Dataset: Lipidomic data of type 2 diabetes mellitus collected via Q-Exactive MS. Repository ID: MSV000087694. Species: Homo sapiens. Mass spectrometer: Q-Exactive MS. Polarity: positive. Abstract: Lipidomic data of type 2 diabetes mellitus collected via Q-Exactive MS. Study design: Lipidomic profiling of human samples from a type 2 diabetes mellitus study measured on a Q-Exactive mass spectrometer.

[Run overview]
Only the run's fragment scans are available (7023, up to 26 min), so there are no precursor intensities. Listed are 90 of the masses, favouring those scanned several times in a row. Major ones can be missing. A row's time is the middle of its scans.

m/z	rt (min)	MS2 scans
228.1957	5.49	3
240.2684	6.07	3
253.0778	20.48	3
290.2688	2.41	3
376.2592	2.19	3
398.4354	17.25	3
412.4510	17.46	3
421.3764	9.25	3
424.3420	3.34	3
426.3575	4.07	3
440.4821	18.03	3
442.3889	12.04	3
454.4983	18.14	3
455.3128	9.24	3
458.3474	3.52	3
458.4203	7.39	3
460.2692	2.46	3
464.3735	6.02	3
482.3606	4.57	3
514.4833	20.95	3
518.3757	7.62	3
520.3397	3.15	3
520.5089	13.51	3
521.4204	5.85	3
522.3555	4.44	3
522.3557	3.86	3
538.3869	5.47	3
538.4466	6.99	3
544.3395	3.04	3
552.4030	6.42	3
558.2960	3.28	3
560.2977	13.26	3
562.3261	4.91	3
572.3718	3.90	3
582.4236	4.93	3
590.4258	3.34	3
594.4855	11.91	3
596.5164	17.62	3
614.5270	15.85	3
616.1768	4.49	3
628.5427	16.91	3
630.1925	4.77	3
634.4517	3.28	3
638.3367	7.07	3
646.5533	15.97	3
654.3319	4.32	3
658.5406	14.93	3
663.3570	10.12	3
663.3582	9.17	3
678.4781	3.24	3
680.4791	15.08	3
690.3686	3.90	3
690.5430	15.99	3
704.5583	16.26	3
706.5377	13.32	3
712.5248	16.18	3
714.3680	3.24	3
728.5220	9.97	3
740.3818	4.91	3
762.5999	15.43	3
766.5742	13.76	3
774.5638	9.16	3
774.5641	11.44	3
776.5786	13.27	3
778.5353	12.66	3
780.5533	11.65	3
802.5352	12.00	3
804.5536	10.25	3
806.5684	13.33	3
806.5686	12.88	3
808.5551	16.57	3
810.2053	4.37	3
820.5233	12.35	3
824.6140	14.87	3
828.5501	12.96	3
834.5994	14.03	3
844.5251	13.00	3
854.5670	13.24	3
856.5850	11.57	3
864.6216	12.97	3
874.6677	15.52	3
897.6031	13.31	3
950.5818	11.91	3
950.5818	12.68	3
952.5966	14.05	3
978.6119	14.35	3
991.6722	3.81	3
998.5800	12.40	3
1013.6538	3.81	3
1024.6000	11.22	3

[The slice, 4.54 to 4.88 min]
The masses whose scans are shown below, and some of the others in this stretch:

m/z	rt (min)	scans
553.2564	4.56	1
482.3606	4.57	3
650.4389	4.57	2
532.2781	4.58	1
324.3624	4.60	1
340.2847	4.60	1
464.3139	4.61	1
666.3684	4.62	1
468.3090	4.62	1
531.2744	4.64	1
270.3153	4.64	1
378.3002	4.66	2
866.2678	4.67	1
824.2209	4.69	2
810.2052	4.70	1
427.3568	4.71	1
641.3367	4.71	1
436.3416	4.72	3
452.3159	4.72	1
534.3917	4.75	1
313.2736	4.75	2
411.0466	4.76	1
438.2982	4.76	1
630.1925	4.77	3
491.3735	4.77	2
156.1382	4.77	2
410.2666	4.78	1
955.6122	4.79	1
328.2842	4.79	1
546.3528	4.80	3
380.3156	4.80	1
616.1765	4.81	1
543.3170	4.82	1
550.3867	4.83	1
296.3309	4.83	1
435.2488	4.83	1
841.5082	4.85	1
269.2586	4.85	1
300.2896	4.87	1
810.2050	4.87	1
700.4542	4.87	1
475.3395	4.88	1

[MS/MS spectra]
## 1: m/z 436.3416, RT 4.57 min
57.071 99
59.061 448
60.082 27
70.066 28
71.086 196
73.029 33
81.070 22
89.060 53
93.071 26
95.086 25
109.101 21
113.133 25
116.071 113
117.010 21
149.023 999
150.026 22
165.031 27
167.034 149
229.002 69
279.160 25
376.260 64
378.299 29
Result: Likely formula C26H42O4 ([M+NH4]+, ion C26H46NO4+). Likely class: Benzene and substituted derivatives.
Peaks: 57.071 C4H9+; 71.086 C5H11+; 149.023 C8H5O3+; 167.034 C8H7O4+

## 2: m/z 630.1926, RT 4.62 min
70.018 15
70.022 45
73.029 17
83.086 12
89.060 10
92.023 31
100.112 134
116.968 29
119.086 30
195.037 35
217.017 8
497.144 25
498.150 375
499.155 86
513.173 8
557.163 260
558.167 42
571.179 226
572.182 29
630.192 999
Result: Small ions: 119.086 C9H11+, 100.112 C6H14N+.

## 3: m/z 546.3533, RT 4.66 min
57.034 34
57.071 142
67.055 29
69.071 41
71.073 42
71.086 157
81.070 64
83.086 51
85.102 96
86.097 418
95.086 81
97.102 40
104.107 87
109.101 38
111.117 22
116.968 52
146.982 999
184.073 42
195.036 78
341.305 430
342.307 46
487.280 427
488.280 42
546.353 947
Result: Likely formula C26H54NO7P ([M+Na]+, ion C26H54NNaO7P+). Likely class: Glycerophospholipids.
Peaks: 57.071 C4H9+; 69.071 C5H9+; 71.086 C5H11+; 81.070 C6H9+; 83.086 C6H11+; 85.102 C6H13+; 86.097 C5H12N+; 95.086 C7H11+; 97.102 C7H13+; 104.107 C5H14NO+; 146.982 C2H5NaO4P+; 487.280 C23H45NaO7P+ (loss of C3H9N); 546.353 C26H54NNaO7P+ (precursor)

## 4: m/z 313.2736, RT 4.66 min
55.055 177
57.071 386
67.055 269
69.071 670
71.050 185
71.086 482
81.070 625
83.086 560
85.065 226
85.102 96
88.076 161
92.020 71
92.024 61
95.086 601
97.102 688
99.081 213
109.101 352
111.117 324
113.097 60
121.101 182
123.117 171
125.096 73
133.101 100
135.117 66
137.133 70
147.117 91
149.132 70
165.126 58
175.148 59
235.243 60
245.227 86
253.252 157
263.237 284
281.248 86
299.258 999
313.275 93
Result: Likely formula C19H36O3 ([M+H]+, ion C19H37O3+). Likely class: Fatty Acyls.
Peaks: 55.055 C4H7+; 57.071 C4H9+; 67.055 C5H7+; 69.071 C5H9+; 71.050 C4H7O+; 71.086 C5H11+; 81.070 C6H9+; 83.086 C6H11+; 85.065 C5H9O+; 85.102 C6H13+; 95.086 C7H11+; 97.102 C7H13+; 99.081 C6H11O+; 109.101 C8H13+; 111.117 C8H15+; 113.097 C7H13O+; 121.101 C9H13+; 123.117 C9H15+; 125.096 C8H13O+; 133.101 C10H13+; 135.117 C10H15+; 137.133 C10H17+; 147.117 C11H15+; 149.132 C11H17+; 235.243 C17H31+ (loss of C2H6O3); 245.227 C18H29+; 263.237 C18H31O+; 281.248 C18H33O2+ (loss of CH4O); 313.275 C19H37O3+ (precursor)

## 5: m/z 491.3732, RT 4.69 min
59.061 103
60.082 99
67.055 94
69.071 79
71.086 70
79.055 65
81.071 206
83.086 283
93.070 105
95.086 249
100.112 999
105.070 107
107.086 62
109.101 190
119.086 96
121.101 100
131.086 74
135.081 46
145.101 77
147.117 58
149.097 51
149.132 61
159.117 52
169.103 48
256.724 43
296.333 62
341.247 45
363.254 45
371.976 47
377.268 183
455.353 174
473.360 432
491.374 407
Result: Mass differences fit 2 H2O to 455.353. Small ions: 159.117 C12H15+, 149.132 C11H17+, 149.097 C10H13O+, 147.117 C11H15+, 131.086 C10H11+, 119.086 C9H11+, 109.101 C8H13+, 107.086 C8H11+, 105.070 C8H9+, 100.112 C6H14N+, 95.086 C7H11+, 93.070 C7H9+, 83.086 C6H11+, 81.071 C6H9+, 79.055 C6H7+, 71.086 C5H11+, 69.071 C5H9+, 67.055 C5H7+.

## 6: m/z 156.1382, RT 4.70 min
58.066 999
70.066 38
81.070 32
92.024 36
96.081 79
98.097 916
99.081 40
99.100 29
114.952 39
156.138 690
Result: Tentatively Triacetonamine, CC1(C)CC(=O)CC(C)(C)N1 (C9H17NO, [M+H]+).
Candidates for C9H17NO [M+H]+, with the chance of each: Triacetonamine, CC1(C)CC(=O)CC(C)(C)N1, p=0.66; not listed, p=0.34
Peaks: 58.066 C3H8N+ (loss of C6H10O); 96.081 C6H10N+ (loss of C3H8O); 98.097 C6H12N+ (loss of C3H6O); 156.138 C9H18NO+ (precursor)

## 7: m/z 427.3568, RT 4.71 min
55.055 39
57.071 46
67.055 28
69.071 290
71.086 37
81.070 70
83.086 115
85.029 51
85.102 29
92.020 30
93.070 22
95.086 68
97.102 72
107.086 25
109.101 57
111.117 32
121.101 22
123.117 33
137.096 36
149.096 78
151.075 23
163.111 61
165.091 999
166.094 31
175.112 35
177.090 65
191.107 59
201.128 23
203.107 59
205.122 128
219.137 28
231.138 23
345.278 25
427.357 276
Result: Tentatively CC(C)=CCCC(C)=CCCC(C)CCCC1(C)CCc2c(C)c(O)c(C)c(C)c2O1 or a related isomer (C29H46O2, [M+H]+). Likely class: Prenol lipids.
Candidates for C29H46O2 [M+H]+, with the chance of each: CC(C)=CCCC(C)=CCCC(C)CCCC1(C)CCc2c(C)c(O)c(C)c(C)c2O1, p=0.42; not listed, p=0.58
Peaks: 57.071 C4H9+; 69.071 C5H9+; 81.070 C6H9+; 83.086 C6H11+; 85.029 C4H5O2+; 95.086 C7H11+; 97.102 C7H13+; 109.101 C8H13+; 149.096 C10H13O+; 163.111 C11H15O+; 165.091 C10H13O2+; 191.107 C12H15O2+; 203.107 C13H15O2+; 205.122 C13H17O2+; 427.357 C29H47O2+ (precursor)

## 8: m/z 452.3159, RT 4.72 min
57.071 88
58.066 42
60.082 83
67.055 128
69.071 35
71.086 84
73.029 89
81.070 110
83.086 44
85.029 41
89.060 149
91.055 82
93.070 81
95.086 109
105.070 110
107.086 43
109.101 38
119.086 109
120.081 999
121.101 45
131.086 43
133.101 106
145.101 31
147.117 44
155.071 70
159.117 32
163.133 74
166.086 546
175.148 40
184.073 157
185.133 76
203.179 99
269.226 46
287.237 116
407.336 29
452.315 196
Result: Likely formula C29H41NO3 ([M+H]+, ion C29H42NO3+). Likely class: Carboxylic acids and derivatives.
Peaks: 57.071 C4H9+; 58.066 C3H8N+; 60.082 C3H10N+; 67.055 C5H7+; 71.086 C5H11+; 73.029 C3H5O2+; 81.070 C6H9+; 83.086 C6H11+; 85.029 C4H5O2+; 91.055 C7H7+; 93.070 C7H9+; 95.086 C7H11+; 105.070 C8H9+; 107.086 C8H11+; 119.086 C9H11+; 120.081 C8H10N+; 121.101 C9H13+; 131.086 C10H11+; 133.101 C10H13+; 147.117 C11H15+; 155.071 C8H11O3+; 163.133 C8H19O3+; 166.086 C9H12NO2+; 185.133 C14H17+; 203.179 C15H23+; 287.237 C20H31O+; 452.315 C29H42NO3+ (precursor)

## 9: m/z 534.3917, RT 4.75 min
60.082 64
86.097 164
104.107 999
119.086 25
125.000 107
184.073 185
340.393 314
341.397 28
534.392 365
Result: Likely the lipid LPC O-20:2 (C28H56NO6P, [M+H]+).
Peaks: 60.082 C3H10N+; 86.097 C5H12N+; 104.107 C5H14NO+; 125.000 C2H6O4P+; 184.073 C5H15NO4P+; 534.392 C28H57NO6P+ (precursor)

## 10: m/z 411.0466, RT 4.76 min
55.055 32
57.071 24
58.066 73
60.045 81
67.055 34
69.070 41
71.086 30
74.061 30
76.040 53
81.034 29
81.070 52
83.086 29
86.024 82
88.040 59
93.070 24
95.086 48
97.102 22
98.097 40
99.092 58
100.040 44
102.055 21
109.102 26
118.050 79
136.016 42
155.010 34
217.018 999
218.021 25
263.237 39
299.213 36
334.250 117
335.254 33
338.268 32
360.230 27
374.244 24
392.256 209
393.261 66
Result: Small ions: 118.050 C4H8NO3+, 99.092 C5H11N2+, 88.040 C3H6NO2+, 86.024 C3H4NO2+, 81.070 C6H9+, 76.040 C2H6NO2+.

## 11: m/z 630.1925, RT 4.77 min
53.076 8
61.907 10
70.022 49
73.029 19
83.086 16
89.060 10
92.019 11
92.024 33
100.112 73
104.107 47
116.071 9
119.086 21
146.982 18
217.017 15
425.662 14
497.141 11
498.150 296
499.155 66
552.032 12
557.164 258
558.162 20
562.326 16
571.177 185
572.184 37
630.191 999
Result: Small ions: 119.086 C9H11+, 104.107 C5H14NO+, 100.112 C6H14N+, 83.086 C6H11+, 73.029 C3H5O2+.

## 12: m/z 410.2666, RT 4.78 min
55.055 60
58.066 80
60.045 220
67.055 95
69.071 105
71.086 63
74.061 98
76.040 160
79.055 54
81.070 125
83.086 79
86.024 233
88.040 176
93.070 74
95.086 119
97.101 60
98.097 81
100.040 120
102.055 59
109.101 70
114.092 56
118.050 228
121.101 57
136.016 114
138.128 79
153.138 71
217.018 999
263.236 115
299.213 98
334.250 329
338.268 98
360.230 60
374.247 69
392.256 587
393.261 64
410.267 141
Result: Small ions: 121.101 C9H13+, 118.050 C4H8NO3+, 114.092 C6H12NO+, 109.101 C8H13+, 102.055 C4H8NO2+, 100.040 C4H6NO2+, 98.097 C6H12N+, 97.101 C7H13+, 95.086 C7H11+, 93.070 C7H9+, 88.040 C3H6NO2+, 86.024 C3H4NO2+, 83.086 C6H11+, 81.070 C6H9+, 79.055 C6H7+, 76.040 C2H6NO2+, 74.061 C3H8NO+, 69.071 C5H9+, 67.055 C5H7+.

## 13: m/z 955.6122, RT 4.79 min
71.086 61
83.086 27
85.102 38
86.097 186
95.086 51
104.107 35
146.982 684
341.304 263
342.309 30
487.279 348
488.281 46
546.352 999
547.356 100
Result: Small ions: 95.086 C7H11+, 86.097 C5H12N+, 71.086 C5H11+.

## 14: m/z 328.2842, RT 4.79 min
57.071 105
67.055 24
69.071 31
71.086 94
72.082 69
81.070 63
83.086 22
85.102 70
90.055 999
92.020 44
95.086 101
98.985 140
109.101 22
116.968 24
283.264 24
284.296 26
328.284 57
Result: Putatively Ala-C16:0 (C19H37NO3, [M+H]+): CCCCCCCCCCCCCCCC(=O)NC(C)C(=O)O The spectrum does not place double bonds or branches.
Peaks: 57.071 C4H9+; 67.055 C5H7+; 69.071 C5H9+; 71.086 C5H11+; 81.070 C6H9+; 83.086 C6H11+; 85.102 C6H13+; 90.055 C3H8NO2+; 95.086 C7H11+; 109.101 C8H13+; 328.284 C19H38NO3+ (precursor)

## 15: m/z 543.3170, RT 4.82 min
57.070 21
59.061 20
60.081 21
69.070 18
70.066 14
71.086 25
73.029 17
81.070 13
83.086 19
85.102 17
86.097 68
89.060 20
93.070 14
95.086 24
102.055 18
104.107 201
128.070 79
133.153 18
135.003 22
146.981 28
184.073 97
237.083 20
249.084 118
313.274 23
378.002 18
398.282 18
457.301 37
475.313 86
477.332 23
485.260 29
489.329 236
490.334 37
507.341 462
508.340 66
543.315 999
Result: Mass differences fit HCl to 507.341. Small ions: 128.070 C6H10NO2+, 104.107 C5H14NO+, 95.086 C7H11+, 86.097 C5H12N+, 71.086 C5H11+.

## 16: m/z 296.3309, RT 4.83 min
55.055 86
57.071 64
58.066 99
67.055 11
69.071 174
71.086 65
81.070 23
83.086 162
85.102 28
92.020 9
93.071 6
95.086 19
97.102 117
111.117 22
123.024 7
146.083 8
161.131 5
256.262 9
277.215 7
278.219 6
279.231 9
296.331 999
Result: Likely formula C20H41N ([M+H]+, ion C20H42N+).
Peaks: 55.055 C4H7+; 57.071 C4H9+; 58.066 C3H8N+; 67.055 C5H7+; 69.071 C5H9+; 71.086 C5H11+; 81.070 C6H9+; 83.086 C6H11+; 85.102 C6H13+; 95.086 C7H11+; 97.102 C7H13+; 111.117 C8H15+; 296.331 C20H42N+ (precursor)

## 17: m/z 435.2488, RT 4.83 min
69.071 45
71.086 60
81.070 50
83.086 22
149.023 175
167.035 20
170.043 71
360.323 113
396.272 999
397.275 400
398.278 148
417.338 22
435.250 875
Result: Small ions: 81.070 C6H9+, 71.086 C5H11+.

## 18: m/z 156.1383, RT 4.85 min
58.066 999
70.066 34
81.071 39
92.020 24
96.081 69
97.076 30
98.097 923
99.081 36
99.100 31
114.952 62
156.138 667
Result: Tentatively Triacetonamine, CC1(C)CC(=O)CC(C)(C)N1 (C9H17NO, [M+H]+).
Candidates for C9H17NO [M+H]+, with the chance of each: Triacetonamine, CC1(C)CC(=O)CC(C)(C)N1, p=0.66; not listed, p=0.34
Peaks: 58.066 C3H8N+ (loss of C6H10O); 96.081 C6H10N+ (loss of C3H8O); 98.097 C6H12N+ (loss of C3H6O); 156.138 C9H18NO+ (precursor)

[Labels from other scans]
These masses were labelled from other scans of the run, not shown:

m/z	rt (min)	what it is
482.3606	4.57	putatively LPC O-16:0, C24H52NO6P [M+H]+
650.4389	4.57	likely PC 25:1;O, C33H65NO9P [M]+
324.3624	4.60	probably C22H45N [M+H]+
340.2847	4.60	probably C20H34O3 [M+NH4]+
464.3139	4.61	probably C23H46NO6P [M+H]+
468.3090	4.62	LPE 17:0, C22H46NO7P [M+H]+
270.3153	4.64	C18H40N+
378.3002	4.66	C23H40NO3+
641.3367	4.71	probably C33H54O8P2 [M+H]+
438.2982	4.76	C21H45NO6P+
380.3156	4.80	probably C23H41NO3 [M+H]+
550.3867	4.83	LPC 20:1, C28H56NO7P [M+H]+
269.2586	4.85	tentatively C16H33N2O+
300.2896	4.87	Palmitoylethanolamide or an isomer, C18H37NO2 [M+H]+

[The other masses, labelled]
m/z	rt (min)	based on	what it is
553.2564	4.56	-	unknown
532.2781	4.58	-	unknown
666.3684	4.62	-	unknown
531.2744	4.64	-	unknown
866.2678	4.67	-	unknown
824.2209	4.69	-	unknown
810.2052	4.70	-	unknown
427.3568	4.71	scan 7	tentatively CC(C)=CCCC(C)=CCCC(C)CCCC1(C)CCc2c(C)c(O)c(C)c(C)c2O1 or an isomer, C29H46O2 [M+H]+
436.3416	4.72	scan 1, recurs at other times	probably C26H42O4 [M+NH4]+ (perhaps background, or a peak's tail)
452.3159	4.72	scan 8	probably C29H41NO3 [M+H]+
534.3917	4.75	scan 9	likely LPC O-20:2, C28H56NO6P [M+H]+
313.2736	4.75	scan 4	probably C19H36O3 [M+H]+
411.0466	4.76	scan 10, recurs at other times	unknown (perhaps background, or a peak's tail)
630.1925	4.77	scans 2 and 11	unknown
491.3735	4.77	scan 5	unknown
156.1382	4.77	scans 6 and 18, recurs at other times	tentatively Triacetonamine, C9H17NO [M+H]+, usually a lab contaminant (perhaps background, or a peak's tail)
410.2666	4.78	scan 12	unknown
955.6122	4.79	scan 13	unknown
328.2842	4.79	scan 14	putatively Ala-C16:0 or an isomer, C19H37NO3 [M+H]+
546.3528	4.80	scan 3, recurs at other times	probably C26H54NO7P [M+Na]+ (perhaps background, or a peak's tail)
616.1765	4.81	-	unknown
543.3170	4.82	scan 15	unknown
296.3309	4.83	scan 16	probably C20H41N [M+H]+
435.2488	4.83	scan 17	unknown
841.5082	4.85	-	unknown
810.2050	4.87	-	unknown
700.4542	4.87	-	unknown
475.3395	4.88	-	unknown